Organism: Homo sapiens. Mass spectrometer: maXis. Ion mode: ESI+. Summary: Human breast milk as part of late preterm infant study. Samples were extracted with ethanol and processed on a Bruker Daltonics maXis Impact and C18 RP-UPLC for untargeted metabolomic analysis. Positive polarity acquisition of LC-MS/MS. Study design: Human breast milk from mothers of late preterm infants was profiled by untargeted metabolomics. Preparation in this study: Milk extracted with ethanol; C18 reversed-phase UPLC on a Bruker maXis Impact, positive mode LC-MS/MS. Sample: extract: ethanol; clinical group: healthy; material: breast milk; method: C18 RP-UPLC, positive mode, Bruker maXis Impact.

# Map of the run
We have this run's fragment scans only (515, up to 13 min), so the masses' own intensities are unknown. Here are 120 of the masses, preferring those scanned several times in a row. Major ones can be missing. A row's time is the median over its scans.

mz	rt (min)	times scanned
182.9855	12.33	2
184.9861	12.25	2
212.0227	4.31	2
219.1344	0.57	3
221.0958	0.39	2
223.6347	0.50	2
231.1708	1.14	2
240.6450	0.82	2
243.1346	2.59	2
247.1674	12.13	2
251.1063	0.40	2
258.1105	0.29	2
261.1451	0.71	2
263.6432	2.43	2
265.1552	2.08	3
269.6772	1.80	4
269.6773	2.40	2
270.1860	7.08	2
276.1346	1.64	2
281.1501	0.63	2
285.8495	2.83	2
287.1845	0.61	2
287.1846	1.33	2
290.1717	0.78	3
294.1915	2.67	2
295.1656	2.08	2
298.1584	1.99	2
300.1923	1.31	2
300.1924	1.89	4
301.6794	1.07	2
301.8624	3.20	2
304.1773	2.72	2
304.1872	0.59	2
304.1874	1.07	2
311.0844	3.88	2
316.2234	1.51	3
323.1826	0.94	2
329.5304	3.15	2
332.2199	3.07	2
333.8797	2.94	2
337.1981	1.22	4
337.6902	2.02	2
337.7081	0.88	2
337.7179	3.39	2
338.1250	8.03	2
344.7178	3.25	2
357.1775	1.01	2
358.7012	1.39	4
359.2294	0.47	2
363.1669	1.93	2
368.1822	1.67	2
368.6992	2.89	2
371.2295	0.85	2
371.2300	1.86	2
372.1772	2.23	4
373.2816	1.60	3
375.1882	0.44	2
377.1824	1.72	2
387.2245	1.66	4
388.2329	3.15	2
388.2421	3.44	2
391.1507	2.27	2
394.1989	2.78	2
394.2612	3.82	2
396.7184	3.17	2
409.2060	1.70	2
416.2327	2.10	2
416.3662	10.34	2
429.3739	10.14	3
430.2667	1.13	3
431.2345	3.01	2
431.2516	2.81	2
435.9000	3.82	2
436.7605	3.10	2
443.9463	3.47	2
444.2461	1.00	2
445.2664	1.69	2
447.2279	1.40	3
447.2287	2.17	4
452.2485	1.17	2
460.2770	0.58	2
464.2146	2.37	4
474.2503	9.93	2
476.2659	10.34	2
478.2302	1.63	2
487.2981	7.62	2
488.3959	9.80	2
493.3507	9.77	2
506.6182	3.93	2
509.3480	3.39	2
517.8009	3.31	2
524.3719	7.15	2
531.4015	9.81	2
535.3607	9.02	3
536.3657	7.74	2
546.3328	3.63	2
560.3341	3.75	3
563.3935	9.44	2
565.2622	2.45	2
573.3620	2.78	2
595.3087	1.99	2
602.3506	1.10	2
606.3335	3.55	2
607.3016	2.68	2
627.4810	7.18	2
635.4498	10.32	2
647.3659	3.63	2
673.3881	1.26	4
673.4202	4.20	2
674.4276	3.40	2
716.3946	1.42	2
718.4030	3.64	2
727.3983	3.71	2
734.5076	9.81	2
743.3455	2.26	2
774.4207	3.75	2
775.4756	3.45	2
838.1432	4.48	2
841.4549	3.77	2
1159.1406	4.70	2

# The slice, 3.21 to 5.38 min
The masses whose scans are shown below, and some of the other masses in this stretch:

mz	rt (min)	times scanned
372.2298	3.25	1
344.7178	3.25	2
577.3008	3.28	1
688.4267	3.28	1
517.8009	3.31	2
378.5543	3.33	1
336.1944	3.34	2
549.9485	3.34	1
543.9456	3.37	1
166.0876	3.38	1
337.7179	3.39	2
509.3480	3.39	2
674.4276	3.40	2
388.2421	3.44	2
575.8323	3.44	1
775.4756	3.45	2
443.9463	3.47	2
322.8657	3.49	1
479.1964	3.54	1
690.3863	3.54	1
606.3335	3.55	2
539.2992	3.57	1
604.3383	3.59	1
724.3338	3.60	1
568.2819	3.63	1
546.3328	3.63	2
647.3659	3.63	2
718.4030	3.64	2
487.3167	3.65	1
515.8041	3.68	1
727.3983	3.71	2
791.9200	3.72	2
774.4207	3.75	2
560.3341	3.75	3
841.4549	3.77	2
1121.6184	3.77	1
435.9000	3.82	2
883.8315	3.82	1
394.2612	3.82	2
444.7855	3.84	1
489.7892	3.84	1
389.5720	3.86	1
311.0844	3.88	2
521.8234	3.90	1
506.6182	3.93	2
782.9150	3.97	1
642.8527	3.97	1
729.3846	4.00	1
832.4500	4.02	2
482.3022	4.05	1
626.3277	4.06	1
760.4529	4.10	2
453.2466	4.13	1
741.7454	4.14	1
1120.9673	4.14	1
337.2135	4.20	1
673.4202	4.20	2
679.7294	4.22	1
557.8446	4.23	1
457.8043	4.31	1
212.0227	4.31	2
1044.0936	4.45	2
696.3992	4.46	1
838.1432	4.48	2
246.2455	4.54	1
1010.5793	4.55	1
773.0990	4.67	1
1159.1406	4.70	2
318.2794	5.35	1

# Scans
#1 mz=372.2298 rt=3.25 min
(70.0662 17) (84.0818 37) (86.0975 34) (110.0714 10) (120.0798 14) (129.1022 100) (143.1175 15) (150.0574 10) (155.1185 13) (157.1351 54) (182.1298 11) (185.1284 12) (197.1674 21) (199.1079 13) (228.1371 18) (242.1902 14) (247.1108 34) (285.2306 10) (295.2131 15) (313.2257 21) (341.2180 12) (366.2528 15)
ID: Fragments with one fitting formula: 155.1185 C8H15N2O+, 110.0714 C5H8N3+, 86.0975 C5H12N+, 84.0818 C5H10N+. Possible markers: 86.0975 (leucine or isoleucine immonium), 84.0818 (lysine or pipecolate immonium).

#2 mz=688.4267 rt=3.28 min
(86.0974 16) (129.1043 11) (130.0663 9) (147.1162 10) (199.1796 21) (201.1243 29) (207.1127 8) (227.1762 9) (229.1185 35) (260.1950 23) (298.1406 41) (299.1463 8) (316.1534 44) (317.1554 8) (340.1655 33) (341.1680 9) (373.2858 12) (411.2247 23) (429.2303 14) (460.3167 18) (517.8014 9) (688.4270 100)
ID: Fragments with one fitting formula: 86.0974 C5H12N+. Possible markers: 86.0974 (leucine or isoleucine immonium).

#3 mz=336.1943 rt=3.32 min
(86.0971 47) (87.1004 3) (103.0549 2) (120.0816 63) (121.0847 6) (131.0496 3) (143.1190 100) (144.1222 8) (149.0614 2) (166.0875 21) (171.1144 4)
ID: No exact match. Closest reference: Valylphenylalanine, CC(C)C(N)C(=O)NC(Cc1ccccc1)C(=O)O ([M+H]+ 265.1547), shifted by +71.0371 (+C3H5NO). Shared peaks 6, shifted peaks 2. So [M+H]+ of C17H25N3O4. The scaffold is a hypothesis.
Annotated peaks:
103.0549 C8H7+
120.0816 C8H10N+
131.0496 C9H7O+
143.1190 C7H15N2O+ (loss of C10H11NO3)
166.0875 C9H12NO2+ (loss of C8H14N2O2)

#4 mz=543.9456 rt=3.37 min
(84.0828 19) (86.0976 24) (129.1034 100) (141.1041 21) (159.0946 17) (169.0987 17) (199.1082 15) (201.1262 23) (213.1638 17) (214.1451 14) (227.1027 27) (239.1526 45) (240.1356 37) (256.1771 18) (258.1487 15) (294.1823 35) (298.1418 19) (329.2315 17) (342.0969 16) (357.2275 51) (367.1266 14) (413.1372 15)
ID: Not annotated.

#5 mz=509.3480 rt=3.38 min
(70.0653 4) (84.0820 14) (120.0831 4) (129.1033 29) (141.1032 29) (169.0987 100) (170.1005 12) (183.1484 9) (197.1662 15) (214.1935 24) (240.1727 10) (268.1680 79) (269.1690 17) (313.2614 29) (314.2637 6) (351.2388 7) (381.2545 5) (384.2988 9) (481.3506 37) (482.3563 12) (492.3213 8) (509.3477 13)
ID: Fragments with one fitting formula: 141.1032 C7H13N2O+.

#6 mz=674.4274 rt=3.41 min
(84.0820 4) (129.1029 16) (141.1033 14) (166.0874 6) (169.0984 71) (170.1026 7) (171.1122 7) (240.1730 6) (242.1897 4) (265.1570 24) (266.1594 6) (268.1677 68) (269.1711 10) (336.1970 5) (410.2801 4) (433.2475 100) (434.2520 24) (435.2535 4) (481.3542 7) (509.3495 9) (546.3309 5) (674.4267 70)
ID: Fragments with one fitting formula: 166.0874 C9H12NO2+, 141.1033 C7H13N2O+.

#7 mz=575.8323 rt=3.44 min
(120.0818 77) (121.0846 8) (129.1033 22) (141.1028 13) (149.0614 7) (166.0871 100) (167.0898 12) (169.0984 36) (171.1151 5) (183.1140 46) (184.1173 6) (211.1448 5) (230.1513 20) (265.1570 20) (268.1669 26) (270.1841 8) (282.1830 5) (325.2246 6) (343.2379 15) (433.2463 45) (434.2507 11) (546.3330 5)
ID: Fragments with one fitting formula: 166.0871 C9H12NO2+, 141.1028 C7H13N2O+, 120.0818 C8H10N+. Possible markers: 120.0818 (phenylalanine immonium).

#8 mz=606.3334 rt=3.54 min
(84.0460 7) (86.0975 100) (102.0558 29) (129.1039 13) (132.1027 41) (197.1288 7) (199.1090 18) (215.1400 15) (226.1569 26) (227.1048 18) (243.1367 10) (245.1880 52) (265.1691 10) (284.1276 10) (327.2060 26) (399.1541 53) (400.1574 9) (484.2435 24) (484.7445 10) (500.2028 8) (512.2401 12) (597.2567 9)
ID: Fragments with one fitting formula: 132.1027 C6H14NO2+, 102.0558 C4H8NO2+.

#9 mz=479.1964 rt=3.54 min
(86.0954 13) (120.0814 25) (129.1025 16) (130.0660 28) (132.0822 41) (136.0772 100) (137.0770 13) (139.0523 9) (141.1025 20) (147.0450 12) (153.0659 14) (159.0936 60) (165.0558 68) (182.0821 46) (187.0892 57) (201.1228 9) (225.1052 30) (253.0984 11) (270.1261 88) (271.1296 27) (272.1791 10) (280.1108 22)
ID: Fragments with one fitting formula: 141.1025 C7H13N2O+, 130.0660 C9H8N+, 120.0814 C8H10N+. Possible markers: 130.0660 (indole methylene), 120.0814 (phenylalanine immonium).

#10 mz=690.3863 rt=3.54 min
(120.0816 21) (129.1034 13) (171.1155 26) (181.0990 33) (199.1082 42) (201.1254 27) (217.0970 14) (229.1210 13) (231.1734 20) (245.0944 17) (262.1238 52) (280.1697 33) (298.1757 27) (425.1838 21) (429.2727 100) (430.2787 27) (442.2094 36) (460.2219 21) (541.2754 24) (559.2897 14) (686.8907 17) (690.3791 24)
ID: Fragments with one fitting formula: 120.0816 C8H10N+. Possible markers: 120.0816 (phenylalanine immonium).

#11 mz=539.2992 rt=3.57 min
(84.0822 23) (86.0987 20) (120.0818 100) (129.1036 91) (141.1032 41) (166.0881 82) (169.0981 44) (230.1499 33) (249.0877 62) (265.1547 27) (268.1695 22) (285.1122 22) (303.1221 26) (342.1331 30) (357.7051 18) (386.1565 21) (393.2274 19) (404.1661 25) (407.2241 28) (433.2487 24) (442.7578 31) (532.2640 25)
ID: Fragments with one fitting formula: 141.1032 C7H13N2O+, 120.0818 C8H10N+. Possible markers: 120.0818 (phenylalanine immonium).

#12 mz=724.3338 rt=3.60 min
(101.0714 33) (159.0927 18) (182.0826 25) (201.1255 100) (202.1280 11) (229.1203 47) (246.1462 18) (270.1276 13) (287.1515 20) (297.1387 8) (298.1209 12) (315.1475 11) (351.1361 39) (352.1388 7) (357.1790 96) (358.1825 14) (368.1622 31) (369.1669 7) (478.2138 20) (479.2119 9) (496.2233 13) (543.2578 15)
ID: Fragments with one fitting formula: 101.0714 C4H9N2O+.

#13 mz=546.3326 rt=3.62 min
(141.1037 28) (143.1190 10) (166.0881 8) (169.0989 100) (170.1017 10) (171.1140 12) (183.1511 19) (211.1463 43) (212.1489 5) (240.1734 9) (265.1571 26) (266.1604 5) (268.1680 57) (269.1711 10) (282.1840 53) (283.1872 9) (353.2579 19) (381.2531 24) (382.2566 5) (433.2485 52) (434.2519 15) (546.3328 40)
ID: The ion is C28H44N5O6+. Confidence 0.99.
Annotated peaks:
143.1190 C7H15N2O+
171.1140 C8H15N2O2+
265.1571 C17H19N3+•
433.2485 C27H33N2O3+
546.3328 precursor

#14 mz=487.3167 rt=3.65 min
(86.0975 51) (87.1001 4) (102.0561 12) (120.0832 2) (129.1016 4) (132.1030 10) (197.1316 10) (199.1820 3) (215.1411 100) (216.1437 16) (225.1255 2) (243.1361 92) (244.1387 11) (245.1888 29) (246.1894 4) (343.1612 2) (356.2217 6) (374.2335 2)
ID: Ion C23H43N4O7+, likely [M+H]+ of C23H42N4O7; structure open. Confidence 0.97.
Annotated peaks:
86.0975 C5H12N+
102.0561 C4H8NO2+
132.1030 C6H14NO2+
215.1411 C13H17N3+•
243.1361 C14H17N3O+•
245.1888 C15H23N3+•
356.2217 C22H30NO3+

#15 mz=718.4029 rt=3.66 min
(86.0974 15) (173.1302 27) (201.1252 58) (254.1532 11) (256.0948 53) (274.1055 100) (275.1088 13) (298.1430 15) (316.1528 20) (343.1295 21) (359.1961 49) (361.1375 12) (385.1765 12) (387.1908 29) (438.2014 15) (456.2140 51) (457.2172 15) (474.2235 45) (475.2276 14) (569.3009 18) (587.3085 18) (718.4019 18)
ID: Fragments with one fitting formula: 86.0974 C5H12N+. Possible markers: 86.0974 (leucine or isoleucine immonium).

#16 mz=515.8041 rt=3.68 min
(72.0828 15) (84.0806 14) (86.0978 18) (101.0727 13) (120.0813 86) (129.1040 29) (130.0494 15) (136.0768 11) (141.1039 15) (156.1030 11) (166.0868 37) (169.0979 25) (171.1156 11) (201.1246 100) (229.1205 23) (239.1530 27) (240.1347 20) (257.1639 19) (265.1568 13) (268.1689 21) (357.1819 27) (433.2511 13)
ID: Fragments with one fitting formula: 156.1030 C8H14NO2+, 136.0768 C8H10NO+, 130.0494 C5H8NO3+, 120.0813 C8H10N+, 84.0806 C5H10N+. Possible markers: 120.0813 (phenylalanine immonium).

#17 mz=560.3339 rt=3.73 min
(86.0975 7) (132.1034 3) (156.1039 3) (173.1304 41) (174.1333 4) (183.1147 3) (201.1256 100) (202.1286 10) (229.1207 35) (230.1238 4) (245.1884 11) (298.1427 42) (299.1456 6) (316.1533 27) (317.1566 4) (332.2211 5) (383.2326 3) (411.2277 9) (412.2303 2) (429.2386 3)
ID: Ion C25H46N5O9+, likely [M+H]+ of C25H45N5O9; structure open. Confidence 1.00.
Annotated peaks:
86.0975 C5H12N+
201.1256 C12H15N3+•
229.1207 C13H15N3O+•
245.1884 C15H23N3+•
316.1533 C15H24O7+•
411.2277 C24H31N2O4+

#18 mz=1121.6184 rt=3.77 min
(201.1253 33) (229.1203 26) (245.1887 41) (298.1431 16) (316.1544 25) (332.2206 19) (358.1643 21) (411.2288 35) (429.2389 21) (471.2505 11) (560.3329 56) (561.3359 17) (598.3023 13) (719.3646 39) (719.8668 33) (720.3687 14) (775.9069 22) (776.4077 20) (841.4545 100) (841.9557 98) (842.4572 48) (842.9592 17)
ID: Ion C54H86N10NaO14+, likely [2M+Na]+ of C27H43N5O7; structure open. Another ion of the same compound would help confirm this. Confidence 0.73.
Annotated peaks:
201.1253 C12H18NaO+
245.1887 C15H26NaO+

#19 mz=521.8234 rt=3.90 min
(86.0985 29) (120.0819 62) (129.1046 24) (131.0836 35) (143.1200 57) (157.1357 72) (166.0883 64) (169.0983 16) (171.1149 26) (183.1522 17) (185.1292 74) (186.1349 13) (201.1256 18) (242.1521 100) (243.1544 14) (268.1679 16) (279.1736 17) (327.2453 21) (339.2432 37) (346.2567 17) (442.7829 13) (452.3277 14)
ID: Fragments with one fitting formula: 120.0819 C8H10N+. Possible markers: 120.0819 (phenylalanine immonium).

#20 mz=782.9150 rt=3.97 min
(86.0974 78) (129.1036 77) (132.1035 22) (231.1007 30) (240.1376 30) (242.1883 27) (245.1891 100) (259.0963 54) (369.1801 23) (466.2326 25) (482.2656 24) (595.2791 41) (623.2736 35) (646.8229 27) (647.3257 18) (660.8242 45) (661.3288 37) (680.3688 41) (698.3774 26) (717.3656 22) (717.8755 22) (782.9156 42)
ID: Fragments with one fitting formula: 86.0974 C5H12N+. Possible markers: 86.0974 (leucine or isoleucine immonium).

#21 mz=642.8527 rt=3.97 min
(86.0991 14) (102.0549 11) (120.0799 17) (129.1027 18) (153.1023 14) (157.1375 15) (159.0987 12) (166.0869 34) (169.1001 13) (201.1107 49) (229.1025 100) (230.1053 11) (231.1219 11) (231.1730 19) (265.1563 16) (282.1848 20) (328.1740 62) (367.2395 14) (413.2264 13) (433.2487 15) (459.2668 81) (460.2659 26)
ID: Fragments with one fitting formula: 102.0549 C4H8NO2+.

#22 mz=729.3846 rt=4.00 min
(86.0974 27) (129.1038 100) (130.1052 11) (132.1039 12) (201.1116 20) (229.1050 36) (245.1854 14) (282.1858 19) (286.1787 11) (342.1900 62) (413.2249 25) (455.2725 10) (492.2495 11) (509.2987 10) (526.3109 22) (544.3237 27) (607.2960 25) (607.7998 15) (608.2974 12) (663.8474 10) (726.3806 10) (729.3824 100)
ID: Fragments with one fitting formula: 86.0974 C5H12N+. Possible markers: 86.0974 (leucine or isoleucine immonium).

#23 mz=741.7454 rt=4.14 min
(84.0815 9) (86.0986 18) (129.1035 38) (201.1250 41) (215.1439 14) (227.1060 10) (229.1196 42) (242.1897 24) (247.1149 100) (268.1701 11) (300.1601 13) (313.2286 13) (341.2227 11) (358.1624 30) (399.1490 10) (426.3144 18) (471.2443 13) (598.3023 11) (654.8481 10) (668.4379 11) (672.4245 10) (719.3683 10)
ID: Fragments with one fitting formula: 84.0815 C5H10N+.

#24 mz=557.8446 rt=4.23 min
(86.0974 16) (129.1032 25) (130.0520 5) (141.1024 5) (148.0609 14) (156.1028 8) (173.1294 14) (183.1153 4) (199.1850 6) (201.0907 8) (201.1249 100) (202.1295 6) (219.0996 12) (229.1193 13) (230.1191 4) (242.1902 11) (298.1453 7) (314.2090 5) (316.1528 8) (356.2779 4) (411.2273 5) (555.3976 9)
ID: Fragments with one fitting formula: 156.1028 C8H14NO2+, 86.0974 C5H12N+. Possible markers: 86.0974 (leucine or isoleucine immonium).

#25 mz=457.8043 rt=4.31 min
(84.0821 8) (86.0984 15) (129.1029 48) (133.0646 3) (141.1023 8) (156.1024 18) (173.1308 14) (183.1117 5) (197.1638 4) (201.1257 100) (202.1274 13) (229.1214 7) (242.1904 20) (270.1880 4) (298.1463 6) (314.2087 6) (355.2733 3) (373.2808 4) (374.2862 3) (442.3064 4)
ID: Fragments with one fitting formula: 156.1024 C8H14NO2+.

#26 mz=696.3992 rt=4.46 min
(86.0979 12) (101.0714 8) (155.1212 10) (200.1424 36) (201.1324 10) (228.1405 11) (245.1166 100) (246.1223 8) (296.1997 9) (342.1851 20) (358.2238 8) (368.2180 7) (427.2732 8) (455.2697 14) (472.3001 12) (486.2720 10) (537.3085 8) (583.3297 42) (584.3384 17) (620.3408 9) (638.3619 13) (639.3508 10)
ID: Fragments with one fitting formula: 101.0714 C4H9N2O+.

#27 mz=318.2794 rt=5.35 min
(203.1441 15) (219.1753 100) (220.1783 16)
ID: The ion is C21H36NO+. Confidence 1.00.
Annotated peaks:
203.1441 C14H19O+ (loss of C7H17N)
219.1753 C15H23O+ (loss of C6H13N)

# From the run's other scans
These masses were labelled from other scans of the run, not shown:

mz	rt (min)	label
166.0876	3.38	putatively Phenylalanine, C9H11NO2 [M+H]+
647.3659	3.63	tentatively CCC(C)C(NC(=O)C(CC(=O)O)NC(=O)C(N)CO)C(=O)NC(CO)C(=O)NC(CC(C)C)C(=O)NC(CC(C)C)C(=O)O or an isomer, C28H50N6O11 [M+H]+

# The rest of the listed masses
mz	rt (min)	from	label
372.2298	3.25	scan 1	unlabelled
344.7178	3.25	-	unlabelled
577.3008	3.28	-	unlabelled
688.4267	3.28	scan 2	unlabelled
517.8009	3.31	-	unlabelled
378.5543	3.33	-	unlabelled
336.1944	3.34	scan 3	probably C17H25N3O4 [M+H]+
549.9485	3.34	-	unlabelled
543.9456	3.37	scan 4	unlabelled
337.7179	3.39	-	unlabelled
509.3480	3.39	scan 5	unlabelled
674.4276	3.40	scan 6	unlabelled
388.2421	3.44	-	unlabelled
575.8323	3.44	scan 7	unlabelled
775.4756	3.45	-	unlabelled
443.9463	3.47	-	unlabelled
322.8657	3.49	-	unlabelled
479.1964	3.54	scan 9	unlabelled
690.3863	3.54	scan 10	unlabelled
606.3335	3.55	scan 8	unlabelled
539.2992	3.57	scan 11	unlabelled
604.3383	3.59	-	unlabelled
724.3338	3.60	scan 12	unlabelled
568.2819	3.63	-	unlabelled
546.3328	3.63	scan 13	C28H44N5O6+
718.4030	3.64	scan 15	unlabelled
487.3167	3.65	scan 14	probably C23H42N4O7 [M+H]+
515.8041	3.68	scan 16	unlabelled
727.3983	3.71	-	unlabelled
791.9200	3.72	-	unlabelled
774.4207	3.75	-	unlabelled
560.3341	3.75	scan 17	probably C25H45N5O9 [M+H]+
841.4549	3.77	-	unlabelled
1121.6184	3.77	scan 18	probably C27H43N5O7 [2M+Na]+
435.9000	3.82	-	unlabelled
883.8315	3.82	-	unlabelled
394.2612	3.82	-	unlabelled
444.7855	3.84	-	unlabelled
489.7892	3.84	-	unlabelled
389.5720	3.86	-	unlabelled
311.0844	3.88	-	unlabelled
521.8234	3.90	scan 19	unlabelled
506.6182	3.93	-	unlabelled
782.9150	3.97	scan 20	unlabelled
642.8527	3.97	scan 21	unlabelled
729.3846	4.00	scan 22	unlabelled
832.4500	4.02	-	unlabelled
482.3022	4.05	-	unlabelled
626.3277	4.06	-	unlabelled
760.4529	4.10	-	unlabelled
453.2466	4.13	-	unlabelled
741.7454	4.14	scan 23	unlabelled
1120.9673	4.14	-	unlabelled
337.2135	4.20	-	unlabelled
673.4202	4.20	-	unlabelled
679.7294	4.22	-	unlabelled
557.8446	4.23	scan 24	unlabelled
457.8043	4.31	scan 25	unlabelled
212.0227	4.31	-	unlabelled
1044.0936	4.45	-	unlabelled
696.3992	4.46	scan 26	unlabelled
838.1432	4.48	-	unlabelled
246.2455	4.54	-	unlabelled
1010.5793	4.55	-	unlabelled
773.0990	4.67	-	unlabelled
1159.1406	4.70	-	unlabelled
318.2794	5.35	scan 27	C21H36NO+